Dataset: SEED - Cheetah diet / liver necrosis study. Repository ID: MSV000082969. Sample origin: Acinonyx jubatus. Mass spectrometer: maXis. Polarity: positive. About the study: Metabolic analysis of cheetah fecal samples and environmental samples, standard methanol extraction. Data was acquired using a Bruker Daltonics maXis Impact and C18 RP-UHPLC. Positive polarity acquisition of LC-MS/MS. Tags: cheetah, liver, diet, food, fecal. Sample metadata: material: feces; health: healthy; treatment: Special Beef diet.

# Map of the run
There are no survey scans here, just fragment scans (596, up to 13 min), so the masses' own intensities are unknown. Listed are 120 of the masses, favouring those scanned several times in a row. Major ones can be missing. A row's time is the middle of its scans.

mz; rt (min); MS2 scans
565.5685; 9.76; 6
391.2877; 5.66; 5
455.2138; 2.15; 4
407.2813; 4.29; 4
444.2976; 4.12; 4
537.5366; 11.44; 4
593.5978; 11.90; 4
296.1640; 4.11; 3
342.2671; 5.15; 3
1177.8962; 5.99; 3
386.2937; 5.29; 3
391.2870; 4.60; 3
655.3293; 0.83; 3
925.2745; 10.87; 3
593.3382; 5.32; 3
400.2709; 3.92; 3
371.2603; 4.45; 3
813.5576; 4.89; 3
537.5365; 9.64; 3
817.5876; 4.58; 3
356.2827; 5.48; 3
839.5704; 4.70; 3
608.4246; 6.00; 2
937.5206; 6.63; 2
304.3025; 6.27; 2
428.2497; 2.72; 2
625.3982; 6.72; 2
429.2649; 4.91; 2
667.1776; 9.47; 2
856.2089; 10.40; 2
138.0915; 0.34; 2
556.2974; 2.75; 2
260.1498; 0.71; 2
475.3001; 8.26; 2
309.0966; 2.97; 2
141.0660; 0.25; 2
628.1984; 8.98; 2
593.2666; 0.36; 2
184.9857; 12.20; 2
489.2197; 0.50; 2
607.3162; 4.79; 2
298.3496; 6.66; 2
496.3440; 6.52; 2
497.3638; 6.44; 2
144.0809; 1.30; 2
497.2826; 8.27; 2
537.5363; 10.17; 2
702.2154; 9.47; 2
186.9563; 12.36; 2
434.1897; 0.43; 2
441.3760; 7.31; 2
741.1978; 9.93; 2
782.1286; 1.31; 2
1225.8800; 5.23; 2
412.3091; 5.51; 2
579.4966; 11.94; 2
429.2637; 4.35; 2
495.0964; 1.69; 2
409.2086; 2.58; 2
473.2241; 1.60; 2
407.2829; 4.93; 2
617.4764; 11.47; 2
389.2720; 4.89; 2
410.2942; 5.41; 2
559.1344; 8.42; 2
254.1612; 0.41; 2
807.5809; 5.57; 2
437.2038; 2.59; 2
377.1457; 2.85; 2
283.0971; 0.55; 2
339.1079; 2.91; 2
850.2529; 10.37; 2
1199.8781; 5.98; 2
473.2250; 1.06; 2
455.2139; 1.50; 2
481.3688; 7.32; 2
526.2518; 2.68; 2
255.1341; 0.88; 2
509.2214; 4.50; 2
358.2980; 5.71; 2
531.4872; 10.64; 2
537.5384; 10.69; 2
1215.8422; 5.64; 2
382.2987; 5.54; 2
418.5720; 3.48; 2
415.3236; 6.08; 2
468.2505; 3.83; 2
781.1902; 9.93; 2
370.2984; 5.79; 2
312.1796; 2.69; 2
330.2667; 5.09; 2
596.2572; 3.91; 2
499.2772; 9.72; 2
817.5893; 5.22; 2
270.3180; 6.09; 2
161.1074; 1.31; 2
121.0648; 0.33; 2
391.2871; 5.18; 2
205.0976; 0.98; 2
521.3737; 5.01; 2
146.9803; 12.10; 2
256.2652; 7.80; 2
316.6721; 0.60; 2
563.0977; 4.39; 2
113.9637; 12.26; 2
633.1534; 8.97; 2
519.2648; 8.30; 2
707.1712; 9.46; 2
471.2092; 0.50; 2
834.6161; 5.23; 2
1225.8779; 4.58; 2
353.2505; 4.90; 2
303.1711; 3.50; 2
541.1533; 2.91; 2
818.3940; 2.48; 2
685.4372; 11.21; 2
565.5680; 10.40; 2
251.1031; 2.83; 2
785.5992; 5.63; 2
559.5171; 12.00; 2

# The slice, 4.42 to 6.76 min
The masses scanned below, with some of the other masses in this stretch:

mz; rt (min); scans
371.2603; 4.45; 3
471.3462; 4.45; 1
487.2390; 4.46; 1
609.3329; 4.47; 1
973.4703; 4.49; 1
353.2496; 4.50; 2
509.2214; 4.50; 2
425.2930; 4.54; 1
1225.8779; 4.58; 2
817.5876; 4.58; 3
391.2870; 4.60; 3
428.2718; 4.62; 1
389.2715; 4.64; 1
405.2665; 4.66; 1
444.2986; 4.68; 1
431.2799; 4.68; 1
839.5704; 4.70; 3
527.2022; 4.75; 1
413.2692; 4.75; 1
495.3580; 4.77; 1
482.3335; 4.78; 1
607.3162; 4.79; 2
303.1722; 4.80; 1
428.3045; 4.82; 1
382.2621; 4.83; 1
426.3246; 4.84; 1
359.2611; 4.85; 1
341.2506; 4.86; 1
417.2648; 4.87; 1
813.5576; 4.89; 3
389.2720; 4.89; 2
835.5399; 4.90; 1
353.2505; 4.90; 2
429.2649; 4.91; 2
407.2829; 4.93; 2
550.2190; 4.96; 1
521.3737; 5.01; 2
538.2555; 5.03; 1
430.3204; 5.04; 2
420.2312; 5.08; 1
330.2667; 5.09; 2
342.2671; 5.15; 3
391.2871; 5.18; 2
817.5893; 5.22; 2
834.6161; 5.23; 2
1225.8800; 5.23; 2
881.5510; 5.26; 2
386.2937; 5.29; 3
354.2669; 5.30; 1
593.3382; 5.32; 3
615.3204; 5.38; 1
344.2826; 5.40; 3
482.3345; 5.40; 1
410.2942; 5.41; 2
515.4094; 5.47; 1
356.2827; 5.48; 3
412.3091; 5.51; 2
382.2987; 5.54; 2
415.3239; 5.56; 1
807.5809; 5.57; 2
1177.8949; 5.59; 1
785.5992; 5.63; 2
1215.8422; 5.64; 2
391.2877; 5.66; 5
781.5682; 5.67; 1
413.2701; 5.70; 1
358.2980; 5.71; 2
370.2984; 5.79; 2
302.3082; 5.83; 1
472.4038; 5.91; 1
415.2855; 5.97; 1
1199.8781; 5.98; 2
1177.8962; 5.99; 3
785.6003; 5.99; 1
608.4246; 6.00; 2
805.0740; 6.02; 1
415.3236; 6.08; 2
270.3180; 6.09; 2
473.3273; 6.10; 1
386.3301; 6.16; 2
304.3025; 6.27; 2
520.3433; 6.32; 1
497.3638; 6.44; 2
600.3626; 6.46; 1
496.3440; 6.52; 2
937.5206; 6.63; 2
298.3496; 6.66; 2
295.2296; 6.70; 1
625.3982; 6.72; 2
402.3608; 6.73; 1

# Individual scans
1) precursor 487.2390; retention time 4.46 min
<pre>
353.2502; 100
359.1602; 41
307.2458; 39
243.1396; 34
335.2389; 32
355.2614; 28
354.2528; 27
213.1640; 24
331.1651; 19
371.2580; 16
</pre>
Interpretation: C24H39O8S+; most likely C24H38O8S as [M+H]+. No structure assigned. Confidence 0.86. Likely class: Steroids and steroid derivatives.
Peak formulas, by exact mass: 353.2502 C21H37O2S+ | 335.2389 C21H35OS+ | 243.1396 C16H19O2+ | 213.1640 C16H21+

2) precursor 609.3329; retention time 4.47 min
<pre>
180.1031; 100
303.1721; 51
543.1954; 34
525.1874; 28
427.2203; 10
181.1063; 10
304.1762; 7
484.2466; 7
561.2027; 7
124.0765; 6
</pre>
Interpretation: C33H45N4O7+; most likely C33H44N4O7 as [M+H]+. No structure assigned. Confidence 0.92.
Peak formulas, by exact mass: 303.1721 C17H23N2O3+ | 180.1031 C10H14NO2+ | 124.0765 C7H10NO+
Ranked candidates for C33H44N4O7 [M+H]+: 0.23 CCC1=C(C)C(Cc2[nH]c(Cc3[nH]c(CC4NC(=O)C(C)=C4CCO)c(C)c3CCC(=O)O)c(CCC(=O)O)c2C)NC1=O | 0.06 CC=C1C(=O)NC(Cc2[nH]c(Cc3[nH]c(=CC4NC(=O)C(C)C4CC)c(=CO)c3CCC(=O)O)c(CCC(=O)O)c2C)C1C | 0.05 CCC1C(=O)NC(Cc2[nH]c(Cc3[nH]c(C=C4NC(=O)C(C)C4CC)c(C)c3CCC(=O)O)c(CCC(=O)O)c2C)C1=CO | 0.66 not listed

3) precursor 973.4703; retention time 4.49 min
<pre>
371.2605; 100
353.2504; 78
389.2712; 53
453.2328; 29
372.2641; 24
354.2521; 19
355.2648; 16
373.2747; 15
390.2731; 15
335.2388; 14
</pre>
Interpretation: Appears at about the same time as scan 1, and together they fit one molecule, C24H38O8S, as [M+H]+ there and [2M+H]+ here. The ion is then C48H77O16S2+.
Peak formulas, by exact mass: 373.2747 C24H37O3+

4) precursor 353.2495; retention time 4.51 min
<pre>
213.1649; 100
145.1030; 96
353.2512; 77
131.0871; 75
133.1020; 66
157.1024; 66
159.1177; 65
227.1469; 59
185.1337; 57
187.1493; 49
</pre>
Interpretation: Composition C24H33O2+; not identified further. A better scan would help confirm this. Confidence 0.98.
Peak formulas, by exact mass: 353.2512 C24H33O2+ (precursor) | 213.1649 C16H21+ | 187.1493 C14H19+ | 185.1337 C14H17+ | 159.1177 C12H15+ | 157.1024 C12H13+ | 145.1030 C11H13+ | 133.1020 C10H13+ | 131.0871 C10H11+

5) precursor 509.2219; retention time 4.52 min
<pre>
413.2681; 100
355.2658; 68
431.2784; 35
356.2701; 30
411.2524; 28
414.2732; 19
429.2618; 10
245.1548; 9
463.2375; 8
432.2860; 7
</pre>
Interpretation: Comes out with scan 1, and together they fit one molecule, C24H38O8S, as [M+H]+ there and [M+Na]+ here. So this ion is probably C24H38NaO8S+.
Peak formulas, by exact mass: 429.2618 C24H38NaO5+ loss of SO3 | 413.2681 C24H38NaO4+ loss of O4S | 411.2524 C24H36NaO4+ loss of H2O4S | 355.2658 C22H36NaO2+
Ranked candidates for C24H38O8S [M+Na]+: 0.35 CC(CCC(=O)O)C1CCC2C3C(OS(=O)(=O)O)CC4CC(=O)CCC4(C)C3CC(O)C12C | 0.65 not listed

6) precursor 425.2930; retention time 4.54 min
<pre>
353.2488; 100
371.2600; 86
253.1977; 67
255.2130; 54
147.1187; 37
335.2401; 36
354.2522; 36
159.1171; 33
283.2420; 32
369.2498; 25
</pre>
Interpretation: C24H41O6+; most likely C24H40O6 as [M+H]+. No structure assigned. Confidence 0.90. Likely class: Steroids and steroid derivatives.
Peak formulas, by exact mass: 371.2600 C24H35O3+ loss of 3 H2O | 353.2488 C24H33O2+ | 335.2401 C24H31O+ | 283.2420 C21H31+ | 159.1171 C12H15+ | 147.1187 C11H15+

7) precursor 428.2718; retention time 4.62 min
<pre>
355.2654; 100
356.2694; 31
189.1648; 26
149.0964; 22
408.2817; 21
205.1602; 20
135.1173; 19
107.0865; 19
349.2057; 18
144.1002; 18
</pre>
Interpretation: By mass alone: 107.0865 C8H11+. Formula: undetermined. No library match.

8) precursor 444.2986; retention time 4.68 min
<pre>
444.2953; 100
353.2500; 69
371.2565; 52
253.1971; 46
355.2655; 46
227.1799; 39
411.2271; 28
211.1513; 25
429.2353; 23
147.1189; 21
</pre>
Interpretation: Tentative composition C23H42NO7+. A better scan would help confirm this.

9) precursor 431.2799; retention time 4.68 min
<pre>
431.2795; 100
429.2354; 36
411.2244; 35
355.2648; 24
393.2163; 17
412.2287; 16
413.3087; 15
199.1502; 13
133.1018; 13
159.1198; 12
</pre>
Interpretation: Tentative composition C24H40NaO5+.

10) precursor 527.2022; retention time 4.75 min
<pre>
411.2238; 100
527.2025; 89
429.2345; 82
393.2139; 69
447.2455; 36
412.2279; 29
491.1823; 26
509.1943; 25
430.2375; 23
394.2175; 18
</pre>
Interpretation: Precursor loses H2O to 509.1943, 2 H2O to 491.1823, SO3 to 447.2455. Formula: undetermined. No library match.

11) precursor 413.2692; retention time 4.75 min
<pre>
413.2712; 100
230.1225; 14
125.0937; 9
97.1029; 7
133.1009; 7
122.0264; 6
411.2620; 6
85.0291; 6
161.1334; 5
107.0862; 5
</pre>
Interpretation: C24H38NaO4+; most likely C24H38O4 as [M+Na]+. No structure assigned. Confidence 0.87. Likely class: Steroids and steroid derivatives. This ion alone may not settle the call.
Peak formulas, by exact mass: 413.2712 C24H38NaO4+ (precursor) | 161.1334 C12H17+ | 125.0937 C6H14NaO+ | 107.0862 C8H11+ | 97.1029 C7H13+ | 85.0291 C4H5O2+

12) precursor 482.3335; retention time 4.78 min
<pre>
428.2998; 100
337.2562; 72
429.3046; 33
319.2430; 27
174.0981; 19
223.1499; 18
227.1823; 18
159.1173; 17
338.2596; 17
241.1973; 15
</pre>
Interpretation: Tentatively CSCCNC(=O)CCC(C)C1CCC2C3C(O)CC4CC(O)CCC4(C)C3CC(O)C12C or a related isomer (C27H47NO4S, [M+H]+). Confidence 0.52. Likely class: Steroids and steroid derivatives.
Peak formulas, by exact mass: 428.2998 C27H42NOS+ loss of 3 H2O | 319.2430 C24H31+ | 223.1499 C17H19+ | 159.1173 C12H15+
Ranked candidates for C27H47NO4S [M+H]+: 0.32 CSCCNC(=O)CCC(C)C1CCC2C3C(O)CC4CC(O)CCC4(C)C3CC(O)C12C | 0.09 CSCCNC(=O)CCC(C)C1CCC2C3C(O)C(O)C4CC(O)CCC4(C)C3CCC12C | 0.59 not listed

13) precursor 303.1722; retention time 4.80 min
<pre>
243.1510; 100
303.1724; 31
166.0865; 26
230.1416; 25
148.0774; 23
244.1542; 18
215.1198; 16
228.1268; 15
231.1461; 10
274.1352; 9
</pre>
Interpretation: Tentatively CCC1=C(C)C(=O)NC1=Cc1[nH]c(C)c(CCC(=O)O)c1C or a related isomer (C17H22N2O3, [M+H]+). Confidence 0.51.
Peak formulas, by exact mass: 303.1724 C17H23N2O3+ (precursor) | 243.1510 C15H19N2O+ loss of C2H4O2 | 215.1198 C13H15N2O+ loss of C4H8O2 | 166.0865 C9H12NO2+ | 148.0774 C9H10NO+
Ranked candidates for C17H22N2O3 [M+H]+: 0.10 CCC1=C(C)C(=O)NC1=Cc1[nH]c(C)c(CCC(=O)O)c1C | 0.04 CCC1=C(CC)C(=Cc2[nH]cc(CCC(=O)O)c2C)NC1=O | 0.03 CCC1=C(C)C(=O)NC1=Cc1cc(C)c(CCCC(=O)O)[nH]1 | 0.83 not listed

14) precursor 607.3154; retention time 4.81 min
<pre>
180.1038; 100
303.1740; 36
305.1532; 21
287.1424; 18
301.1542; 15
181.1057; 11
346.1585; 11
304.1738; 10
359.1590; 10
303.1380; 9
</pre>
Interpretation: Tentative composition C33H43N4O7+. Confidence 0.82.
Peak formulas, by exact mass: 346.1585 C21H20N3O2+ | 180.1038 C10H14NO2+

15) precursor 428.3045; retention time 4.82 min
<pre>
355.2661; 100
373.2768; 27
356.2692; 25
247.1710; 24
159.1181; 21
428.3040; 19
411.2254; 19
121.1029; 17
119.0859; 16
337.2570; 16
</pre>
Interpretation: Composition C23H42NO6+; not identified further. A better scan would help confirm this. Some main peaks are unassigned, so the spectrum may be mixed.

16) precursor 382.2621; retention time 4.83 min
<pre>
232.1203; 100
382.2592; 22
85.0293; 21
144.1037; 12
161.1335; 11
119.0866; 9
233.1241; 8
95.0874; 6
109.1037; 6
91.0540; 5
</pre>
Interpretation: C21H36NO5+; most likely C21H35NO5 as [M+H]+. No structure assigned. Confidence 0.76. Likely class: Fatty Acyls.
Peak formulas, by exact mass: 382.2592 C21H36NO5+ (precursor) | 232.1203 C10H18NO5+ | 161.1335 C12H17+ | 144.1037 C7H14NO2+ | 119.0866 C9H11+ | 95.0874 C7H11+ | 91.0540 C7H7+ | 85.0293 C4H5O2+

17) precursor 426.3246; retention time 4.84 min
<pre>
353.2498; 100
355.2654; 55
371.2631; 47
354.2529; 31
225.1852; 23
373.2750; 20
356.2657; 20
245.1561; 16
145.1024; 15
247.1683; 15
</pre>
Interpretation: Composition C24H44NO5+; not identified further.

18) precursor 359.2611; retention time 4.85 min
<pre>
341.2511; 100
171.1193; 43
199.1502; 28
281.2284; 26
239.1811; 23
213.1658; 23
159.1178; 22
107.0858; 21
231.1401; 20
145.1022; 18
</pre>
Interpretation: Level 2: C23H38O5 | [M+H-2H2O]+ | CC(CC(=O)O)C1CCC2C3C(O)CC4CC(O)CCC4(C)C3CC(O)C12C.
Peak formulas, by exact mass: 341.2511 C23H33O2+ loss of H2O | 281.2284 C21H29+ loss of C2H6O3 | 239.1811 C18H23+ | 231.1401 C15H19O2+ | 213.1658 C16H21+ | 199.1502 C15H19+ | 171.1193 C13H15+ | 159.1178 C12H15+ | 145.1022 C11H13+ | 107.0858 C8H11+

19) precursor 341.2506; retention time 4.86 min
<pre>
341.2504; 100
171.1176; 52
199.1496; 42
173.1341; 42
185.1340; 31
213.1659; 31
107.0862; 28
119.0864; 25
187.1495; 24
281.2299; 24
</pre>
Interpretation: Composition C23H33O2+; not identified further. Confidence 1.00. Likely class: Steroids and steroid derivatives.
Peak formulas, by exact mass: 341.2504 C23H33O2+ (precursor) | 281.2299 C21H29+ loss of C2H4O2 | 213.1659 C16H21+ | 199.1496 C15H19+ | 187.1495 C14H19+ | 185.1340 C14H17+ | 173.1341 C13H17+ | 171.1176 C13H15+ | 119.0864 C9H11+ | 107.0862 C8H11+

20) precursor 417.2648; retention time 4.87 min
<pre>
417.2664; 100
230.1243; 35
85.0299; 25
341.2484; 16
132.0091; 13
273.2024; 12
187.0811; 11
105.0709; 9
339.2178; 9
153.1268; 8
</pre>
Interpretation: Precursor loses C6H6 to 339.2178. By mass alone: 105.0709 C8H9+, 85.0299 C4H5O2+. Formula: undetermined. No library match.

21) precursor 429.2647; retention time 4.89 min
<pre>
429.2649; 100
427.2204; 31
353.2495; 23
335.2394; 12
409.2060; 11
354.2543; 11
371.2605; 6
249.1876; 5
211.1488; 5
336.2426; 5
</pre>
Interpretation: Composition C24H38NaO5+; not identified further. Confidence 1.00. Likely class: Steroids and steroid derivatives.
Peak formulas, by exact mass: 429.2649 C24H38NaO5+ (precursor) | 249.1876 C16H25O2+

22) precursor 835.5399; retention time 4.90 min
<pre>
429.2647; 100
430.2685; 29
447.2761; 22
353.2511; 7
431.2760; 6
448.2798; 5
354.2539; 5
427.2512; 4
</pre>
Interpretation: Composition C48H76NaO10+; not identified further. Confidence 0.97. Likely class: Steroids and steroid derivatives.
Peak formulas, by exact mass: 353.2511 C24H33O2+

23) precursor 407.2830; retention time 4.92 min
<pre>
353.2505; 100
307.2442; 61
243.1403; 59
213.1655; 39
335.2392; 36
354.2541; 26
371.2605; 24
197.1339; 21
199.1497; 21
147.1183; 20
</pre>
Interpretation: 3-alpha-7-beta-12-keto, C24H38O5, [M+H]+, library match (level 2). SMILES OC1CCC2(C)C(C1)CC(O)C1C2CC(=O)C2(C)C(C(C)CCC(=O)O)CCC12. Compound class: Lipids and lipid-like molecules / Steroids and steroid derivatives.
Peak formulas, by exact mass: 371.2605 C24H35O3+ loss of 2 H2O | 353.2505 C24H33O2+ loss of 3 H2O | 335.2392 C24H31O+ | 307.2442 C23H31+ | 213.1655 C16H21+ | 199.1497 C15H19+ | 197.1339 C15H17+ | 147.1183 C11H15+

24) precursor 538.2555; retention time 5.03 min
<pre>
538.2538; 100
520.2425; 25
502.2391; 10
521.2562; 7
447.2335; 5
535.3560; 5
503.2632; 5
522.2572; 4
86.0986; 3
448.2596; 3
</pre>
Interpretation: Tentative composition C30H34F2N3O4+. A better scan would help confirm this. Confidence 0.78.
Peak formulas, by exact mass: 538.2538 C30H34F2N3O4+ (precursor) | 520.2425 C30H32F2N3O3+ loss of H2O
Ranked candidates for C30H33F2N3O4 [M+H]+: 0.23 CC(C)(O)c1ccc(CN2CCC(c3ccc4ncc(C5CCC(=O)NC5=O)cc4c3F)C(C)(O)C2)cc1F | 0.05 Cc1cccc(C(F)F)c1Oc1ccc(C(C)(C)O)cc1-c1cn(C)c(=O)c2[nH]c(C(=O)NC(C)(C)C)cc12 | 0.72 not listed

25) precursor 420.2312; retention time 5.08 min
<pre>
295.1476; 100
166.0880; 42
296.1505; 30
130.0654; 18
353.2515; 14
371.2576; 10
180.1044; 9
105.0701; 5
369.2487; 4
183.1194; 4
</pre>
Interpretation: Tentative composition C25H30N3O3+. Confidence 0.61.
Peak formulas, by exact mass: 183.1194 C14H15+ | 180.1044 C10H14NO2+ | 166.0880 C9H12NO2+ | 130.0654 C9H8N+ | 105.0701 C8H9+

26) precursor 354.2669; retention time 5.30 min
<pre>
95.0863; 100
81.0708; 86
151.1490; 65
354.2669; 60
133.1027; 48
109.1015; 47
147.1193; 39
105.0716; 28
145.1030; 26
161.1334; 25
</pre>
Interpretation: Composition C20H36NO4+; not identified further. Confidence 0.99.
Peak formulas, by exact mass: 354.2669 C20H36NO4+ (precursor) | 161.1334 C12H17+ | 151.1490 C11H19+ | 145.1030 C11H13+ | 133.1027 C10H13+ | 109.1015 C8H13+ | 105.0716 C8H9+ | 95.0863 C7H11+ | 81.0708 C6H9+

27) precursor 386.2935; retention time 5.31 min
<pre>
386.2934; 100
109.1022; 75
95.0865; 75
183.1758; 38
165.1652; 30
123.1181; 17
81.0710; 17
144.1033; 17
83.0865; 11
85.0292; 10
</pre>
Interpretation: C21H40NO5+; most likely C21H39NO5 as [M+H]+. No structure assigned. Confidence 0.85.
Peak formulas, by exact mass: 386.2934 C21H40NO5+ (precursor) | 183.1758 C12H23O+ | 165.1652 C12H21+ | 144.1033 C7H14NO2+ | 123.1181 C9H15+ | 109.1022 C8H13+ | 95.0865 C7H11+ | 85.0292 C4H5O2+ | 83.0865 C6H11+ | 81.0710 C6H9+

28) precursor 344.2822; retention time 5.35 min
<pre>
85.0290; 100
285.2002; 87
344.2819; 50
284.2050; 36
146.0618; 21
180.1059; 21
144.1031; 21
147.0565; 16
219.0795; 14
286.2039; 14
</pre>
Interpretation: Composition C19H38NO4+; not identified further. Some main peaks are unassigned, so the spectrum may be mixed.

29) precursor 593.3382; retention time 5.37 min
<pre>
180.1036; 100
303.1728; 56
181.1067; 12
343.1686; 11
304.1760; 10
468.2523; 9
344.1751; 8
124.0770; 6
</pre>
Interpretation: Tentatively Urobilinogen, CCC1=C(C)C(Cc2[nH]c(Cc3[nH]c(CC4NC(=O)C(C)=C4CC)c(C)c3CCC(=O)O)c(CCC(=O)O)c2C)NC1=O (C33H44N4O6, [M+H]+). Confidence 0.65. Likely class: Tetrapyrroles and derivatives.
Peak formulas, by exact mass: 344.1751 C22H22N3O+ | 180.1036 C10H14NO2+ | 124.0770 C7H10NO+
Ranked candidates for C33H44N4O6 [M+H]+: 0.65 Urobilinogen, CCC1=C(C)C(Cc2[nH]c(Cc3[nH]c(CC4NC(=O)C(C)=C4CC)c(C)c3CCC(=O)O)c(CCC(=O)O)c2C)NC1=O | 0.06 CCC1=C(C)C(Cc2[nH]c(Cc3[nH]c(CC4NC(=O)C(CC)=C4C)c(C)c3CCC(=O)O)c(CCC(=O)O)c2C)NC1=O | 0.29 not listed

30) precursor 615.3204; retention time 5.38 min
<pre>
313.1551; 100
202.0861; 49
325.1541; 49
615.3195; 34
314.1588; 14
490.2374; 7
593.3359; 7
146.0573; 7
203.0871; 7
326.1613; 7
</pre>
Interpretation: Appears at about the same time as scan 29, and together they fit one molecule, C33H44N4O6, as [M+H]+ there and [M+Na]+ here. Likely Urobilinogen, CCC1=C(C)C(Cc2[nH]c(Cc3[nH]c(CC4NC(=O)C(C)=C4CC)c(C)c3CCC(=O)O)c(CCC(=O)O)c2C)NC1=O (C33H44N4O6, [M+Na]+). Confidence 0.71. Likely class: Tetrapyrroles and derivatives.
Ranked candidates for C33H44N4O6 [M+Na]+: 0.71 Urobilinogen, CCC1=C(C)C(Cc2[nH]c(Cc3[nH]c(CC4NC(=O)C(C)=C4CC)c(C)c3CCC(=O)O)c(CCC(=O)O)c2C)NC1=O | 0.08 CCC1=C(C)C(Cc2[nH]c(Cc3[nH]c(CC4NC(=O)C(CC)=C4C)c(C)c3CCC(=O)O)c(CCC(=O)O)c2C)NC1=O | 0.21 not listed

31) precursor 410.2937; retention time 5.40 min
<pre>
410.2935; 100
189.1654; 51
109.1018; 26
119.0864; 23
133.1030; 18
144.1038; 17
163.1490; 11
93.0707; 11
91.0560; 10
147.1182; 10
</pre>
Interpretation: C23H40NO5+; most likely C23H39NO5 as [M+H]+. No structure assigned. Confidence 0.82.
Peak formulas, by exact mass: 410.2935 C23H40NO5+ (precursor) | 189.1654 C14H21+ | 163.1490 C12H19+ | 147.1182 C11H15+ | 144.1038 C7H14NO2+ | 133.1030 C10H13+ | 119.0864 C9H11+ | 109.1018 C8H13+ | 93.0707 C7H9+ | 91.0560 C7H7+

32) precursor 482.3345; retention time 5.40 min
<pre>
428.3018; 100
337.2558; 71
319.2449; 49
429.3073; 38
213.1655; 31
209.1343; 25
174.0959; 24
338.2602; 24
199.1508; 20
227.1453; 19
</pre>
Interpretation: Tentatively CSCCNC(=O)CCC(C)C1CCC2C3C(O)CC4CC(O)CCC4(C)C3CC(O)C12C or a related isomer (C27H47NO4S, [M+H]+). Confidence 0.52. Likely class: Steroids and steroid derivatives.
Peak formulas, by exact mass: 428.3018 C27H42NOS+ loss of 3 H2O | 213.1655 C16H21+ | 209.1343 C16H17+ | 174.0959 C8H16NOS+
Ranked candidates for C27H47NO4S [M+H]+: 0.48 CSCCNC(=O)CCC(C)C1CCC2C3C(O)CC4CC(O)CCC4(C)C3CC(O)C12C | 0.09 CSCCNC(=O)CCC(C)C1CCC2C3C(O)C(O)C4CC(O)CCC4(C)C3CCC12C | 0.43 not listed

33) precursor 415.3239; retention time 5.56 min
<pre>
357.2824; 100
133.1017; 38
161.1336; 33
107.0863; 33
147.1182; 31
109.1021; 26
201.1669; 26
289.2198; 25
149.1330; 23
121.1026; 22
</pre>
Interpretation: Tentatively CC(CCC(=O)OCCCO)C1CCC2C3CCC4CC(O)CCC4(C)C3CC(O)C12C or a related isomer (C27H46O5, [M+H-2H2O]+). Confidence 0.62. Likely class: Steroids and steroid derivatives.
Peak formulas, by exact mass: 357.2824 C24H37O2+ loss of C3H6O | 289.2198 C19H29O2+ | 161.1336 C12H17+ | 149.1330 C11H17+ | 147.1182 C11H15+ | 133.1017 C10H13+ | 121.1026 C9H13+ | 109.1021 C8H13+ | 107.0863 C8H11+
Ranked candidates: 0.31 CC(CCC(=O)OCCCO)C1CCC2C3CCC4CC(O)CCC4(C)C3CC(O)C12C as [M+H-2H2O]+ | 0.14 CC(CCC(=O)OCCCO)C1CCC2C3C(O)CC4CC(O)CCC4(C)C3CCC12C as [M+H-2H2O]+ | 0.07 C=CCOC(=O)CCC(C)C1CCC2C3CCC4CC(O)CCC4(C)C3CC(O)C12C as [M+H-H2O]+ | 0.03 COCCOC(=O)CCC(C)C1CCC2C3CCC4CC(O)CCC4(C)C3CC(O)C12C as [M+H-2H2O]+ | 0.45 not listed

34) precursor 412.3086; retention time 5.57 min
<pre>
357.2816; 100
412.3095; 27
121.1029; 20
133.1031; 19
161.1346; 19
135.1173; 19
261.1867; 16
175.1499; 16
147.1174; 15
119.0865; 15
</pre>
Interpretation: Tentative composition C23H42NO5+. A better scan would help confirm this. Confidence 0.87.
Peak formulas, by exact mass: 412.3095 C23H42NO5+ (precursor) | 175.1499 C13H19+ | 161.1346 C12H17+ | 147.1174 C11H15+ | 135.1173 C10H15+ | 133.1031 C10H13+ | 121.1029 C9H13+ | 119.0865 C9H11+

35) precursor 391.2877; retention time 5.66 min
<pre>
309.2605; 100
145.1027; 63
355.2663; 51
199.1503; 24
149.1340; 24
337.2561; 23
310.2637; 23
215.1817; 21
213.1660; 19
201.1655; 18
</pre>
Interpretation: [M+H]+ of 12-Ketolithocholic acid (C24H38O4); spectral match. CC(CCC(=O)O)C1CCC2C3CCC4CC(O)CCC4(C)C3CC(=O)C12C.
Peak formulas, by exact mass: 355.2663 C24H35O2+ loss of 2 H2O | 337.2561 C24H33O+ loss of 3 H2O | 309.2605 C23H33+ | 215.1817 C16H23+ | 213.1660 C16H21+ | 201.1655 C15H21+ | 199.1503 C15H19+ | 149.1340 C11H17+ | 145.1027 C11H13+

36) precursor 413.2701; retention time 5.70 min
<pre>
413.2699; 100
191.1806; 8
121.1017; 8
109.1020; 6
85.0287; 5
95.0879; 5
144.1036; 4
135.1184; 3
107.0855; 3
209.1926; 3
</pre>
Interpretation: Elutes with scan 35, and together they fit one molecule, C24H38O4, as [M+H]+ there and [M+Na]+ here. Tentatively 12-Ketolithocholic acid, CC(CCC(=O)O)C1CCC2C3CCC4CC(O)CCC4(C)C3CC(=O)C12C or a related isomer (C24H38O4, [M+Na]+). Confidence 0.64. Likely class: Steroids and steroid derivatives.
Peak formulas, by exact mass: 413.2699 C24H38NaO4+ (precursor) | 209.1926 C14H25O+ | 191.1806 C14H23+ | 135.1184 C10H15+ | 121.1017 C9H13+ | 109.1020 C8H13+ | 107.0855 C8H11+ | 85.0287 C4H5O2+
Ranked candidates for C24H38O4 [M+Na]+: 0.46 12-Ketolithocholic acid, CC(CCC(=O)O)C1CCC2C3CCC4CC(O)CCC4(C)C3CC(=O)C12C | 0.06 CC(CCC(=O)O)C1CCC2C3CC(=O)C4CC(O)CCC4(C)C3CCC12C | 0.05 3a,7k-chenodeoxy-cholic-acid, CC(CCC(=O)O)C1CCC2C3C(=O)CC4CC(O)CCC4(C)C3CCC12C | 0.04 7beta-Hydroxy-12-oxo-5beta-cholan-24-oic Acid, CC(CCC(=O)O)C1CCC2C3C(O)CC4CCCCC4(C)C3CC(=O)C12C | 0.04 3beta-Hydroxy-11-oxo-5beta-cholan-24-oic Acid, CC(CCC(=O)O)C1CCC2C3CCC4CC(O)CCC4(C)C3C(=O)CC12C | 0.35 not listed

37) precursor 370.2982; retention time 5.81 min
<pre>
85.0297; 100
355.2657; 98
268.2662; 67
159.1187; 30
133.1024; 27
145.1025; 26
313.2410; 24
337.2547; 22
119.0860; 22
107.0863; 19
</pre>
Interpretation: Likely the lipid CAR 14:1 (C21H40NO4, [M]+). Confidence 0.73.
Peak formulas, by exact mass: 268.2662 C17H34NO+ | 159.1187 C12H15+ | 145.1025 C11H13+ | 133.1024 C10H13+ | 119.0860 C9H11+ | 107.0863 C8H11+ | 85.0297 C4H5O2+

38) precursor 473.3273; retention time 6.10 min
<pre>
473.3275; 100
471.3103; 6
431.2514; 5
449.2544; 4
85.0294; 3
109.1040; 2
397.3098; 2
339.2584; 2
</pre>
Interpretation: Tentative composition C27H46NaO5+.

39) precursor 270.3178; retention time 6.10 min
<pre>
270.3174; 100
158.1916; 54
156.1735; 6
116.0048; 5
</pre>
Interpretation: Composition C18H40N+; not identified further. Confidence 0.99. Likely class: Organonitrogen compounds.
Peak formulas, by exact mass: 270.3174 C18H40N+ (precursor) | 158.1916 C10H24N+

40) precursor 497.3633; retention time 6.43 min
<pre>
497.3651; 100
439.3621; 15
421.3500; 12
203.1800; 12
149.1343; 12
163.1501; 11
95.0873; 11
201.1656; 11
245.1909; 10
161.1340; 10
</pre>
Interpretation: By mass alone: 163.1501 C12H19+, 149.1343 C11H17+, 95.0873 C7H11+. Tentative formulas, best first: C32H49O4+, score 0.31. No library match.

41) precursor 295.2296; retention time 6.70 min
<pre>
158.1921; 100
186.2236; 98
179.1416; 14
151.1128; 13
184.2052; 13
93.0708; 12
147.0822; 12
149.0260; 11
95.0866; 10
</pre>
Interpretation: Tentative composition C18H31O3+. A better scan would help confirm this. Some main peaks are unassigned, so the spectrum may be mixed.

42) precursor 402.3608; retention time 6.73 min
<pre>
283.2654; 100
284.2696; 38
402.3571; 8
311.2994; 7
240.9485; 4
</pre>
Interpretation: Composition C23H48NO4+; not identified further. A better scan would help confirm this. Confidence 0.95.
Peak formulas, by exact mass: 402.3571 C23H48NO4+ (precursor) | 283.2654 C18H35O2+

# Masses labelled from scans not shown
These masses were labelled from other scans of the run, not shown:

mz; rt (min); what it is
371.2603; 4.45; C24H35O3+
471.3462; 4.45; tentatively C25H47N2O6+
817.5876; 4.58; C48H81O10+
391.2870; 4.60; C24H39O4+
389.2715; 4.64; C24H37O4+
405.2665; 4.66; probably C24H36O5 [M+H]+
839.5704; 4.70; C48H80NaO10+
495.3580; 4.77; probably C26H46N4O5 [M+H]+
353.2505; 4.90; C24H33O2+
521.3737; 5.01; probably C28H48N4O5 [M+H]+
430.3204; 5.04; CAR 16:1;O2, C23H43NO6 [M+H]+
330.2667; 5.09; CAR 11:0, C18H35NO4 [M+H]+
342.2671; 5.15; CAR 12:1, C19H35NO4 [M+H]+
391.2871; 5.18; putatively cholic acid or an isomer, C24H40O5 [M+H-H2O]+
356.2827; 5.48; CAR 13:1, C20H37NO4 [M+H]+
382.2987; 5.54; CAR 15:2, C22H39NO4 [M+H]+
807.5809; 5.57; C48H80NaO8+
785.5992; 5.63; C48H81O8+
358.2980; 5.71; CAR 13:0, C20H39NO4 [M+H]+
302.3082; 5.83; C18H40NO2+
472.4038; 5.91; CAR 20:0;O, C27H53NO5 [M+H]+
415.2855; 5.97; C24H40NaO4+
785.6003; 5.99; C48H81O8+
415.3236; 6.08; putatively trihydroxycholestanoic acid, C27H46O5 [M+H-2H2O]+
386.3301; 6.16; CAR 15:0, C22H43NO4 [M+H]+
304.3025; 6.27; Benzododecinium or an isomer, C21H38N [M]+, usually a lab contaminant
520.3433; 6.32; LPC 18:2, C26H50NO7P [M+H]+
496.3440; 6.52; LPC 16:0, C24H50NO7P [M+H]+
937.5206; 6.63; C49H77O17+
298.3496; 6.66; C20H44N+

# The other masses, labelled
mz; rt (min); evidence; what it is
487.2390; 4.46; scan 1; probably C24H38O8S [M+H]+
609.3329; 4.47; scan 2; probably C33H44N4O7 [M+H]+
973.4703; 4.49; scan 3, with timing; probably [2M+H]+ of the molecule that gives 487.2390 (C24H38O8S)
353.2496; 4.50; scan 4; probably C24H33O2+
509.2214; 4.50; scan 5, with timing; probably [M+Na]+ of the molecule that gives 487.2390 (C24H38O8S)
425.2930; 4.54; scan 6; probably C24H40O6 [M+H]+
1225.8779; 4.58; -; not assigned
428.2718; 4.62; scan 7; not assigned
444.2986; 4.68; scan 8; tentatively C23H42NO7+
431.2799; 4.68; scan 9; tentatively C24H40NaO5+
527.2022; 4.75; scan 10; not assigned
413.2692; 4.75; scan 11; probably C24H38O4 [M+Na]+
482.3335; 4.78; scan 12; tentatively CSCCNC(=O)CCC(C)C1CCC2C3C(O)CC4CC(O)CCC4(C)C3CC(O)C12C or an isomer, C27H47NO4S [M+H]+
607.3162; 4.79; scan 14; tentatively C33H43N4O7+
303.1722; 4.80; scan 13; tentatively CCC1=C(C)C(=O)NC1=Cc1[nH]c(C)c(CCC(=O)O)c1C or an isomer, C17H22N2O3 [M+H]+
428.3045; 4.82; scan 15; probably C23H42NO6+ (the spectrum may be mixed)
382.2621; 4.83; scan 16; probably C21H35NO5 [M+H]+
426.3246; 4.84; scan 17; probably C24H44NO5+
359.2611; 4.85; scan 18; putatively CC(CC(=O)O)C1CCC2C3C(O)CC4CC(O)CCC4(C)C3CC(O)C12C, C23H38O5 [M+H-2H2O]+
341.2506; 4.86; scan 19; C23H33O2+
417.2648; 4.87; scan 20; not assigned
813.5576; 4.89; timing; probably [2M+H]+ of the molecule that gives 407.2829 (putatively 3-alpha-7-beta-12-keto)
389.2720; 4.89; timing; probably [M+H-H2O]+ of the molecule that gives 407.2829 (putatively 3-alpha-7-beta-12-keto)
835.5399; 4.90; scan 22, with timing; probably [2M+Na]+ of the molecule that gives 407.2829 (putatively 3-alpha-7-beta-12-keto)
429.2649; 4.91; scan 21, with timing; probably [M+Na]+ of the molecule that gives 407.2829 (putatively 3-alpha-7-beta-12-keto)
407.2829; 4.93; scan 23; putatively 3-alpha-7-beta-12-keto, C24H38O5 [M+H]+
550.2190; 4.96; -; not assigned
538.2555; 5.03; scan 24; tentatively C30H34F2N3O4+
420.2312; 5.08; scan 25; tentatively C25H30N3O3+
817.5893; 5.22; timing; probably [2M+H]+ of the molecule that gives 391.2871 (putatively cholic acid or an isomer)
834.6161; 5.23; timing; probably [2M+NH4]+ of the molecule that gives 391.2871 (putatively cholic acid or an isomer)
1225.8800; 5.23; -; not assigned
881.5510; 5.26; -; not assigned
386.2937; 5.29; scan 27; probably C21H39NO5 [M+H]+
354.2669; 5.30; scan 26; C20H36NO4+
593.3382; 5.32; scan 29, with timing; probably [M+H]+ of the molecule that gives 615.3204 (likely Urobilinogen)
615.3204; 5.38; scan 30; likely Urobilinogen, C33H44N4O6 [M+Na]+
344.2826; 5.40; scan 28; probably C19H38NO4+ (the spectrum may be mixed)
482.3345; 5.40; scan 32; tentatively CSCCNC(=O)CCC(C)C1CCC2C3C(O)CC4CC(O)CCC4(C)C3CC(O)C12C or an isomer, C27H47NO4S [M+H]+
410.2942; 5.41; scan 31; probably C23H39NO5 [M+H]+
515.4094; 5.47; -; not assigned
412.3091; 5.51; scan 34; tentatively C23H42NO5+
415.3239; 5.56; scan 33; tentatively CC(CCC(=O)OCCCO)C1CCC2C3CCC4CC(O)CCC4(C)C3CC(O)C12C or an isomer, C27H46O5 [M+H-2H2O]+
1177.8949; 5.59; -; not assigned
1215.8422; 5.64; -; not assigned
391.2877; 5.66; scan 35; putatively 12-Ketolithocholic acid, C24H38O4 [M+H]+
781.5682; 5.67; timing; probably [2M+H]+ of the molecule that gives 391.2877 (putatively 12-Ketolithocholic acid)
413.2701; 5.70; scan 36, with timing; probably [M+Na]+ of the molecule that gives 391.2877 (putatively 12-Ketolithocholic acid)
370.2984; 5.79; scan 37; likely CAR 14:1, C21H40NO4 [M]+
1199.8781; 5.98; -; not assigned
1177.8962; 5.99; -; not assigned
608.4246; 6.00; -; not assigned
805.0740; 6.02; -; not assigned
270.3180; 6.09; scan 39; C18H40N+
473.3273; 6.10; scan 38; tentatively C27H46NaO5+
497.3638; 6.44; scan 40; not assigned
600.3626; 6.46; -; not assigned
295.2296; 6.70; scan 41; tentatively C18H31O3+ (the spectrum may be mixed)
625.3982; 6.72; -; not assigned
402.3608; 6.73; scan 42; probably C23H48NO4+

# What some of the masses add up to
- At 4.46 min, 3 masses probably come from one molecule, C24H38O8S: 487.2390 [M+H]+, 509.2214 [M+Na]+ and 973.4703 [2M+H]+.
- At 4.93 min, 5 masses probably come from one molecule, putatively 3-alpha-7-beta-12-keto (C24H38O5): 407.2829 [M+H]+, 429.2649 [M+Na]+, 389.2720 [M+H-H2O]+, 813.5576 [2M+H]+ and 835.5399 [2M+Na]+.
- At 5.18 min, 3 masses probably come from one molecule, putatively cholic acid or an isomer (C24H40O5): 391.2871 [M+H-H2O]+, 817.5893 [2M+H]+ and 834.6161 [2M+NH4]+.
- At 5.38 min, 2 masses probably come from one molecule, likely Urobilinogen (C33H44N4O6): 615.3204 [M+Na]+ and 593.3382 [M+H]+.
- At 5.66 min, 3 masses probably come from one molecule, putatively 12-Ketolithocholic acid (C24H38O4): 391.2877 [M+H]+, 413.2701 [M+Na]+ and 781.5682 [2M+H]+.